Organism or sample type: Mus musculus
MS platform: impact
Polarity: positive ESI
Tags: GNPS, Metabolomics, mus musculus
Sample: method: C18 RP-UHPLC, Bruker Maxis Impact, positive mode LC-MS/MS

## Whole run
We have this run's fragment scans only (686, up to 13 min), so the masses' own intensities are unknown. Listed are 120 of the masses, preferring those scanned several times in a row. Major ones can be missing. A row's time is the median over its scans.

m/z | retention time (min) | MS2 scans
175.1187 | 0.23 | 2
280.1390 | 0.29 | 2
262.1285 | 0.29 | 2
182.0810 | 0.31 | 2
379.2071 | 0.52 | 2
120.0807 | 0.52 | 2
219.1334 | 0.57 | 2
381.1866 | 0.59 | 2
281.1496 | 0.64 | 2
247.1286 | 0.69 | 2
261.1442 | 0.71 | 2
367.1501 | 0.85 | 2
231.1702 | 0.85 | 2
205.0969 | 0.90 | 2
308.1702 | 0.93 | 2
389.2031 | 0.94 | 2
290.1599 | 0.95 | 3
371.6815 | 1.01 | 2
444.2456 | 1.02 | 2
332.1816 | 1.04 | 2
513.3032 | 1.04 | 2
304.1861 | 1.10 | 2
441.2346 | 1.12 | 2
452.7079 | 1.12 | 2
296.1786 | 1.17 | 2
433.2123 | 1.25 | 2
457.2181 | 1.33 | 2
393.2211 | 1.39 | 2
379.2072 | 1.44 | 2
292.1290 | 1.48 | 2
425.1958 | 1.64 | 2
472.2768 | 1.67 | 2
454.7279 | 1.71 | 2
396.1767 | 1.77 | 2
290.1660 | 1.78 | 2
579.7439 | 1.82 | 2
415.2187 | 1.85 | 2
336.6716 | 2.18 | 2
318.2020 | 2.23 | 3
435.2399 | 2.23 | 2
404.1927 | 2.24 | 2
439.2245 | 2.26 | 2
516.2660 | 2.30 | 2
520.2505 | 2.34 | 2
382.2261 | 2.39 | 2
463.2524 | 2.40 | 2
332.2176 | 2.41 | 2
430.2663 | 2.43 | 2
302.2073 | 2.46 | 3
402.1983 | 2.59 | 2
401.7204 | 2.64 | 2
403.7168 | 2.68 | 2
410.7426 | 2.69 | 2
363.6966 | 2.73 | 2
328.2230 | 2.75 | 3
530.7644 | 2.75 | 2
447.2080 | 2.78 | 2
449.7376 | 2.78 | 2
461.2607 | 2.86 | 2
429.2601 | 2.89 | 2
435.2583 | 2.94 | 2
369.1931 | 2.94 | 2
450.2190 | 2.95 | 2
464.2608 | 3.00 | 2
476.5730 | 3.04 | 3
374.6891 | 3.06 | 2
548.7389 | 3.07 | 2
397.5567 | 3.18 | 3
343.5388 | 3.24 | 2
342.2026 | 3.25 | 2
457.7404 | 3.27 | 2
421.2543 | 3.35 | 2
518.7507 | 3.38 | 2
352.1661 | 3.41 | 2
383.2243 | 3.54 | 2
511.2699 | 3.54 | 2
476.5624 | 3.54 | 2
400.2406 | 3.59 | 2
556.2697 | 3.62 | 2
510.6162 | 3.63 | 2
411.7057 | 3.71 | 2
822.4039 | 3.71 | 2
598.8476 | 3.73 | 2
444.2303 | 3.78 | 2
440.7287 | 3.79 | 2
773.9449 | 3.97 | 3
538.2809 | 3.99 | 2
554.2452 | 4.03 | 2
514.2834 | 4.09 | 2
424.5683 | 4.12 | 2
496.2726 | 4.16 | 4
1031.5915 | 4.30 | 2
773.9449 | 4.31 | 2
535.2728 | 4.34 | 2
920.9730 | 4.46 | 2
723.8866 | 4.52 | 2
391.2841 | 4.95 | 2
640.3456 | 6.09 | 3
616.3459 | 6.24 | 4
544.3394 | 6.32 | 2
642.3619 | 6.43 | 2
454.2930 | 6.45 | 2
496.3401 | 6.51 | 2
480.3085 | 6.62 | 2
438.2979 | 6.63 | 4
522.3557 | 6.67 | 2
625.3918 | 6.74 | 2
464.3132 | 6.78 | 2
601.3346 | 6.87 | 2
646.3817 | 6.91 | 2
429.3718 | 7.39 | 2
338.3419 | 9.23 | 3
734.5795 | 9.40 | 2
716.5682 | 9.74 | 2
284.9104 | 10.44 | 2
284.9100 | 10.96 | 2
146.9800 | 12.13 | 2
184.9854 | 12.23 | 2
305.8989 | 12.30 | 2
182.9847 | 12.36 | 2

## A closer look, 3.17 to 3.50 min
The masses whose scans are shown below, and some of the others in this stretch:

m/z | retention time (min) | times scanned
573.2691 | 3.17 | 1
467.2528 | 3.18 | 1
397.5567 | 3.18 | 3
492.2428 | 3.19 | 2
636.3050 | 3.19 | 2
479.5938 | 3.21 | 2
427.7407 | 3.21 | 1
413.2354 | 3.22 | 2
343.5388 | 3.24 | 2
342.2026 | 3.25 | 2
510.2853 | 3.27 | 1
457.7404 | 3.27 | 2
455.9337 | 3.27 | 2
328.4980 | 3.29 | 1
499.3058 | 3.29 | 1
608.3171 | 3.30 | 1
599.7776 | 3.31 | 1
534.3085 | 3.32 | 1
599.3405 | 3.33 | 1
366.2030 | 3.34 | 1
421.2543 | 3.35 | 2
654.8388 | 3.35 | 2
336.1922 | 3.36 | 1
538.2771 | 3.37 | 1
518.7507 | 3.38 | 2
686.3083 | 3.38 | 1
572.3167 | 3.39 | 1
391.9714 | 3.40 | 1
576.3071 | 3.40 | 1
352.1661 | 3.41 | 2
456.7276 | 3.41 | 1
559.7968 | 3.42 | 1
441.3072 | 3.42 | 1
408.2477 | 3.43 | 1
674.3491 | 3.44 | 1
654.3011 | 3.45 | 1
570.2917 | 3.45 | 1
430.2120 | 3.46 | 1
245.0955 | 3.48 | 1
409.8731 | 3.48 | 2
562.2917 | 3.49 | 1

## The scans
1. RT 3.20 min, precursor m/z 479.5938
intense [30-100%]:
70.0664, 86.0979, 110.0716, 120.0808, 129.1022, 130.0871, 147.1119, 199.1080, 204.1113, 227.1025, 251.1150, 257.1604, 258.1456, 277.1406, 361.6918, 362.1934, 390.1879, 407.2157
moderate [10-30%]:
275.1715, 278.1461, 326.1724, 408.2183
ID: No annotation.

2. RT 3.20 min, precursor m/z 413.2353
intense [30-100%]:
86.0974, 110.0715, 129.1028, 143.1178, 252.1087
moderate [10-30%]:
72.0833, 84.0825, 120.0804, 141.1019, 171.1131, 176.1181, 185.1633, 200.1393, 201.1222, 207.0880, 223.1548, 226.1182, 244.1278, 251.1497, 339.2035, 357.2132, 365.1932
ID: By mass alone: 171.1131 C8H15N2O2+, 143.1178 C7H15N2O+, 141.1019 C7H13N2O+.

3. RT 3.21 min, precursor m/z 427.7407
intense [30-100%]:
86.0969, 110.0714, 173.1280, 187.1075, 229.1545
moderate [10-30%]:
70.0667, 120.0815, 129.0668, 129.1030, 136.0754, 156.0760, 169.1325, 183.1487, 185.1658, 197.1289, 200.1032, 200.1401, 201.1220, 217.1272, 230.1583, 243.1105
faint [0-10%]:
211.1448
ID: By mass alone: 156.0760 C6H10N3O2+, 136.0754 C8H10NO+, 110.0714 C5H8N3+, 86.0969 C5H12N+.

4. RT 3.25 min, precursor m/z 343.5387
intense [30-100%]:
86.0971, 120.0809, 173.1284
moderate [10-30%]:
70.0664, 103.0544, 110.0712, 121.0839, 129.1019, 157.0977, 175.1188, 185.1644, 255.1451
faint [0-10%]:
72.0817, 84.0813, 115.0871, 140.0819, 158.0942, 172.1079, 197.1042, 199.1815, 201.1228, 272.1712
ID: By mass alone: 140.0819 C6H10N3O+, 115.0871 C5H11N2O+, 110.0712 C5H8N3+, 103.0544 C8H7+, 84.0813 C5H10N+.

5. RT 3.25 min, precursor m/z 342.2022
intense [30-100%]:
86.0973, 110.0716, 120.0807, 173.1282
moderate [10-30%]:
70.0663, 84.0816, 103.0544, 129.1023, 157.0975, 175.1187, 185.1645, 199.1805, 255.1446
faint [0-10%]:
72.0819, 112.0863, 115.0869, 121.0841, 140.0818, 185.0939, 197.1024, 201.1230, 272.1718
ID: Ion formula C16H28N3O5+; adduct and structure open. Another ion of the same compound would help confirm this.
Assigned peaks: 84.0816 C5H10N+ | 86.0973 C5H12N+ | 103.0544 C8H7+ | 110.0716 C5H8N3+ | 112.0863 C5H10N3+ | 115.0869 C5H11N2O+ | 140.0818 C6H10N3O+ | 157.0975 C7H13N2O2+ | 173.1282 C8H17N2O2+ | 185.1645 C10H21N2O+ | 199.1805 C11H23N2O+ | 201.1230 C9H17N2O3+

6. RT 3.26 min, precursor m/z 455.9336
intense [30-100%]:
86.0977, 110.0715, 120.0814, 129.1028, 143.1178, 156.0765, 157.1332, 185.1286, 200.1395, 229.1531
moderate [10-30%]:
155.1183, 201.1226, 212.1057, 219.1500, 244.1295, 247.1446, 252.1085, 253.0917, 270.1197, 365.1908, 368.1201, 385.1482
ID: By mass alone: 157.1332 C8H17N2O+, 156.0765 C6H10N3O2+, 155.1183 C8H15N2O+, 143.1178 C7H15N2O+.

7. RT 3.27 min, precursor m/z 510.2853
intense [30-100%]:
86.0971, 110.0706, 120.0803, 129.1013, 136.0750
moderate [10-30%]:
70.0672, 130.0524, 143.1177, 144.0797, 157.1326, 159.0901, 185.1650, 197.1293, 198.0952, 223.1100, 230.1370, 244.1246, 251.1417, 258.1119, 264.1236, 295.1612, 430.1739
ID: By mass alone: 143.1177 C7H15N2O+, 110.0706 C5H8N3+.

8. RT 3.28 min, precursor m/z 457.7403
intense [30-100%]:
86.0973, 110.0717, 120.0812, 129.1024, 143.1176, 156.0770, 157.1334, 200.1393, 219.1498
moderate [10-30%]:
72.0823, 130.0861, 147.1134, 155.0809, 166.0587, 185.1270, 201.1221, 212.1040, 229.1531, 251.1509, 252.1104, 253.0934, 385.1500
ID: By mass alone: 157.1334 C8H17N2O+, 143.1176 C7H15N2O+, 130.0861 C6H12NO2+.

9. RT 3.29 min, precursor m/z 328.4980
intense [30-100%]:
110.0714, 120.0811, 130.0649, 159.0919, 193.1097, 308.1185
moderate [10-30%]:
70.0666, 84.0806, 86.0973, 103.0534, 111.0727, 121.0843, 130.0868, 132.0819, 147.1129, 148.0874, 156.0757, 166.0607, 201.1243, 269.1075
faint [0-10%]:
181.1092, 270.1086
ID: By mass alone: 110.0714 C5H8N3+, 84.0806 C5H10N+.

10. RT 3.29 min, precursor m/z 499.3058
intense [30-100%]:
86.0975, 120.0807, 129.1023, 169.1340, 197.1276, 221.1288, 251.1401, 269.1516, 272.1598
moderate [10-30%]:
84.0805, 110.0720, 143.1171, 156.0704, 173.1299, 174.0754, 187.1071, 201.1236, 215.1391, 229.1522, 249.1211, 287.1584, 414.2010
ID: By mass alone: 169.1340 C9H17N2O+, 84.0805 C5H10N+.

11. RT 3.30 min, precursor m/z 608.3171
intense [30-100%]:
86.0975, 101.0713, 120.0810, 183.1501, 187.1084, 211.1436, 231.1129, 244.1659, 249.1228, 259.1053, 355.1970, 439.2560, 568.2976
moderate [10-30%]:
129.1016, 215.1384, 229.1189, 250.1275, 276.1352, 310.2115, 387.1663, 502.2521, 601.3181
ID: By mass alone: 101.0713 C4H9N2O+. Tentative formulas, best first: C30H46N3O10+, score 0.09.

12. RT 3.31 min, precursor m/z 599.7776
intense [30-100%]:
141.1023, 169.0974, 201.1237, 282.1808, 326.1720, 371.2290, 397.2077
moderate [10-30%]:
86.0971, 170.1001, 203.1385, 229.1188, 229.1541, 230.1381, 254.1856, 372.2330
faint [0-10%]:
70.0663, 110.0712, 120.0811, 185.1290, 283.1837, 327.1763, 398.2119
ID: By mass alone: 169.0974 C8H13N2O2+, 141.1023 C7H13N2O+, 110.0712 C5H8N3+.

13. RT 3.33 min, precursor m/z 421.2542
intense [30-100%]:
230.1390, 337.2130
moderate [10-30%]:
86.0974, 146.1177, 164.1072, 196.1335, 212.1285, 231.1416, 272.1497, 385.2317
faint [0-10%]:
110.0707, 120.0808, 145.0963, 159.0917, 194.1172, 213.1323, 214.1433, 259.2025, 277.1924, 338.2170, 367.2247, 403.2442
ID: Best ion formula, uncertain: C19H37N2O8+.
Assigned peaks: 145.0963 C6H13N2O2+ | 146.1177 C7H16NO2+ | 159.0917 C10H11N2+ | 164.1072 C10H14NO+ | 194.1172 C11H16NO2+ | 196.1335 C11H18NO2+ | 212.1285 C11H18NO3+ | 214.1433 C11H20NO3+ | 230.1390 C11H20NO4+ | 259.2025 C13H27N2O3+ | 272.1497 C13H22NO5+ | 337.2130 C18H29N2O4+ | 385.2317 C19H33N2O6+ (loss of 2 H2O) | 403.2442 C19H35N2O7+ (loss of H2O)
Candidates for C19H36N2O8 [M+H]+, with the chance of each: COC(=O)C(CC(C)C)NC(=O)C(CC(C)C)NCC(=O)C(O)C(O)C(O)CO (in silico) (15%) | not listed (85%)

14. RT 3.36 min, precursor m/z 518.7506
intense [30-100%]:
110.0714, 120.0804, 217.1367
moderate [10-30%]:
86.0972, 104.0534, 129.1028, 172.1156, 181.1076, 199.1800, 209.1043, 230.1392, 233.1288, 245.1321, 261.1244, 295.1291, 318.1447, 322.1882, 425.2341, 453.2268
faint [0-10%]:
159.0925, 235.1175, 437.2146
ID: By mass alone: 110.0714 C5H8N3+.

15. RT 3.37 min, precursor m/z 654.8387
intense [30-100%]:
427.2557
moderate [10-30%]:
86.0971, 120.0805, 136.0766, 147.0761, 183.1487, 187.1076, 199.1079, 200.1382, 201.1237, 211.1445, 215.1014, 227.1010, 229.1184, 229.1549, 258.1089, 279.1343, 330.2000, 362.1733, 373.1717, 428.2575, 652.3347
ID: By mass alone: 147.0761 C5H11N2O3+.

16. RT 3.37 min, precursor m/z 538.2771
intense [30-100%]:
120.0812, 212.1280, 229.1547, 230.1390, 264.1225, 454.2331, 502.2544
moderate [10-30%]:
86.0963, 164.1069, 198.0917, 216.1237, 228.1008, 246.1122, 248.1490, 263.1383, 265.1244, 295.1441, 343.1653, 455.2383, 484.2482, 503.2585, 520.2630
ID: Likely formula C26H39N3O9 ([M+H]+, ion C26H40N3O9+). Likely class: Carboxylic acids and derivatives.
Assigned peaks: 86.0963 C5H12N+ | 164.1069 C10H14NO+ | 198.0917 C13H12NO+ | 212.1280 C11H18NO3+ | 216.1237 C10H18NO4+ | 228.1008 C14H14NO2+ | 229.1547 C11H21N2O3+ | 230.1390 C11H20NO4+ | 246.1122 C14H16NO3+ | 248.1490 C11H22NO5+ | 263.1383 C14H19N2O3+ | 264.1225 C14H18NO4+ | 295.1441 C18H19N2O2+ | 343.1653 C19H23N2O4+ | 454.2331 C25H32N3O5+ | 502.2544 C26H36N3O7+ (loss of 2 H2O) | 520.2630 C26H38N3O8+ (loss of H2O)

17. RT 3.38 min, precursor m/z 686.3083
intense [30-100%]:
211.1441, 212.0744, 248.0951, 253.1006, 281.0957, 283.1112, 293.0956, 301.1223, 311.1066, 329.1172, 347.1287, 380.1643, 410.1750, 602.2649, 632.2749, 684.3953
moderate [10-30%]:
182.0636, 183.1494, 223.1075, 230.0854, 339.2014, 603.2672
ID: Neutral losses: 3 H2O to 632.2749.

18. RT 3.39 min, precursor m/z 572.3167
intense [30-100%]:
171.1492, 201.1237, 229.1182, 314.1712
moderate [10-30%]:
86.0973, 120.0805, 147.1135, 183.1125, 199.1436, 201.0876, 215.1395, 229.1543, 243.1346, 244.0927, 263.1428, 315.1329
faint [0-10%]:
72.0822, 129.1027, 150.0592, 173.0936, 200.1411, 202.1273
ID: By mass alone: 171.1492 C9H19N2O+.

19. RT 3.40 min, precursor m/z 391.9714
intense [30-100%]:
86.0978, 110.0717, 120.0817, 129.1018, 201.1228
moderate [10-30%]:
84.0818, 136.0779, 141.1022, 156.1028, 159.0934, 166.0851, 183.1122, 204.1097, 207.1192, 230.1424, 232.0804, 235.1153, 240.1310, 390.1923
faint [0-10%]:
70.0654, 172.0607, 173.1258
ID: By mass alone: 141.1022 C7H13N2O+, 70.0654 C4H8N+.

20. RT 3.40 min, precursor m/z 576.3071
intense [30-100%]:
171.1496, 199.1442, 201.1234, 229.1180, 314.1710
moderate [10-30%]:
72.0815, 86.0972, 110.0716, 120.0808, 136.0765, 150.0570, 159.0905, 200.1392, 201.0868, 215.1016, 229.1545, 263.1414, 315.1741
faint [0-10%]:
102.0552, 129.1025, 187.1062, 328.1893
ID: Likely formula C25H45N5O8S ([M+H]+, ion C25H46N5O8S+). Likely class: Carboxylic acids and derivatives.
Assigned peaks: 72.0815 C4H10N+ | 86.0972 C5H12N+ | 102.0552 C4H8NO2+ | 110.0716 C5H8N3+ | 136.0765 C8H10NO+ | 171.1496 C9H19N2O+ | 199.1442 C10H19N2O2+ | 200.1392 C9H18N3O2+ | 201.0868 C8H13N2O4+ | 201.1234 C9H17N2O3+ | 215.1016 C9H15N2O4+ | 229.1180 C10H17N2O4+ | 229.1545 C11H21N2O3+ | 314.1710 C14H24N3O5+ | 328.1893 C12H30N3O5S+
Candidates for C25H45N5O8S [M+H]+, with the chance of each: CSCCC(NC(=O)C(CC(C)C)NC(=O)C(CC(=O)O)NC(=O)C(NC(=O)C(N)C(C)C)C(C)C)C(=O)O (in silico) (9%) | CCC(C)C(NC(=O)C(CC(=O)O)NC(=O)C(NC(=O)C(N)C(C)C)C(C)C)C(=O)NC(CCSC)C(=O)O (in silico) (5%) | not listed (86%)

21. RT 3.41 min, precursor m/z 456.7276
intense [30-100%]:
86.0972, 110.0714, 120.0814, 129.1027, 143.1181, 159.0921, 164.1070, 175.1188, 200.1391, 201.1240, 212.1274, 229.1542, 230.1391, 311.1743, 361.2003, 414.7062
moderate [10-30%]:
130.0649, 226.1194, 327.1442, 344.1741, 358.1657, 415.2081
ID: By mass alone: 164.1070 C10H14NO+, 159.0921 C10H11N2+, 143.1181 C7H15N2O+, 130.0649 C9H8N+, 110.0714 C5H8N3+.

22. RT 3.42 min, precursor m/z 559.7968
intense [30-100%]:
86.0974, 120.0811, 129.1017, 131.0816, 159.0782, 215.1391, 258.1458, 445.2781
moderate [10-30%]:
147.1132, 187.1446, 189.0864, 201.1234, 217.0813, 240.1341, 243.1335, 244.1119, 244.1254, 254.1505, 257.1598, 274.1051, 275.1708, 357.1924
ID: By mass alone: 147.1132 C6H15N2O2+, 131.0816 C5H11N2O2+.

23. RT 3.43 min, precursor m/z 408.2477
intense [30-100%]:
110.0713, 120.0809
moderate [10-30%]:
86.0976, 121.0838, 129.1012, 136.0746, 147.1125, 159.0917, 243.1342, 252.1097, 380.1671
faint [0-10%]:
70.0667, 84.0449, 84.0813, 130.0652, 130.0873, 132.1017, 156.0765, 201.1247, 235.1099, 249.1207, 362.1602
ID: Best ion formula, uncertain: C21H34N3O5+.
Assigned peaks: 84.0449 C4H6NO+ | 84.0813 C5H10N+ | 110.0713 C5H8N3+ | 130.0652 C9H8N+ | 132.1017 C6H14NO2+ | 147.1125 C6H15N2O2+ | 156.0765 C6H10N3O2+ | 159.0917 C10H11N2+ | 243.1342 C11H19N2O4+ | 252.1097 C12H16N2O4+•

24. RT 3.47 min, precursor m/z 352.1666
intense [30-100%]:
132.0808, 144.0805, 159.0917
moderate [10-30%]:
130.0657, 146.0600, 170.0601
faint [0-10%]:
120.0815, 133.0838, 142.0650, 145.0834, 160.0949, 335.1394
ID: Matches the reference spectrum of Trp-Phe. Formula C20H21N3O3, ion [M+H]+, structure NC(Cc1c[nH]c2ccccc12)C(=O)NC(Cc1ccccc1)C(=O)O. Compound class: Organic acids and derivatives > Carboxylic acids and derivatives.
Assigned peaks: 130.0657 C9H8N+ indolylmethyl (quinolinium) | 132.0808 C9H10N+ (piece *Cc1c[nH]c2ccccc12) | 142.0650 C10H8N+ | 144.0805 C10H10N+ | 146.0600 C9H8NO+ | 159.0917 C10H11N2+ tryptophan immonium | 170.0601 C11H8NO+ | 335.1394 C20H19N2O3+ (loss of NH3)

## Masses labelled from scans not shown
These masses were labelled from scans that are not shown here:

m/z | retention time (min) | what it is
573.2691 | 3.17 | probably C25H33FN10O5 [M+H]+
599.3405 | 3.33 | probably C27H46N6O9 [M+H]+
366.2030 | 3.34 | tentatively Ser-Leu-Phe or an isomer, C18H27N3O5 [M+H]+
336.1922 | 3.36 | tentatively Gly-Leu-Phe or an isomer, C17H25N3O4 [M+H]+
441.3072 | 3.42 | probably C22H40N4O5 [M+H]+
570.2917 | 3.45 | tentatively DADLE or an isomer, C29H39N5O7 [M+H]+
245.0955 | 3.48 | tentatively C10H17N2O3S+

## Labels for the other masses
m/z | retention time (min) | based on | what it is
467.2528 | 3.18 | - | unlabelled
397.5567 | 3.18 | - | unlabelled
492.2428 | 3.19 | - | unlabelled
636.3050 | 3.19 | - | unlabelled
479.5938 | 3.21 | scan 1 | unlabelled
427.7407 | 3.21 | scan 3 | unlabelled
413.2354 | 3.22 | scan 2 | unlabelled
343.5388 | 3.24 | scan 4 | unlabelled
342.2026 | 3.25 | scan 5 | probably C16H28N3O5+
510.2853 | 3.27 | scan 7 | unlabelled
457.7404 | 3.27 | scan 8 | unlabelled
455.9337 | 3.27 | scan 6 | unlabelled
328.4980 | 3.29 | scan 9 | unlabelled
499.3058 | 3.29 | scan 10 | unlabelled
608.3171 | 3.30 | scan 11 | unlabelled
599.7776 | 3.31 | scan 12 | unlabelled
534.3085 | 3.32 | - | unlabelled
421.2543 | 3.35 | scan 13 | tentatively C19H37N2O8+
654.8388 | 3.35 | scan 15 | unlabelled
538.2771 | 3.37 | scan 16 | probably C26H39N3O9 [M+H]+
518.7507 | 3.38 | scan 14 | unlabelled
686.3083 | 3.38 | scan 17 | unlabelled
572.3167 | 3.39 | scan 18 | unlabelled
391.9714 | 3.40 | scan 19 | unlabelled
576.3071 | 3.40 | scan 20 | probably C25H45N5O8S [M+H]+
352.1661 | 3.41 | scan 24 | putatively Trp-Phe, C20H21N3O3 [M+H]+
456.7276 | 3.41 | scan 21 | unlabelled
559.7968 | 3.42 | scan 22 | unlabelled
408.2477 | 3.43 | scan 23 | tentatively C21H34N3O5+
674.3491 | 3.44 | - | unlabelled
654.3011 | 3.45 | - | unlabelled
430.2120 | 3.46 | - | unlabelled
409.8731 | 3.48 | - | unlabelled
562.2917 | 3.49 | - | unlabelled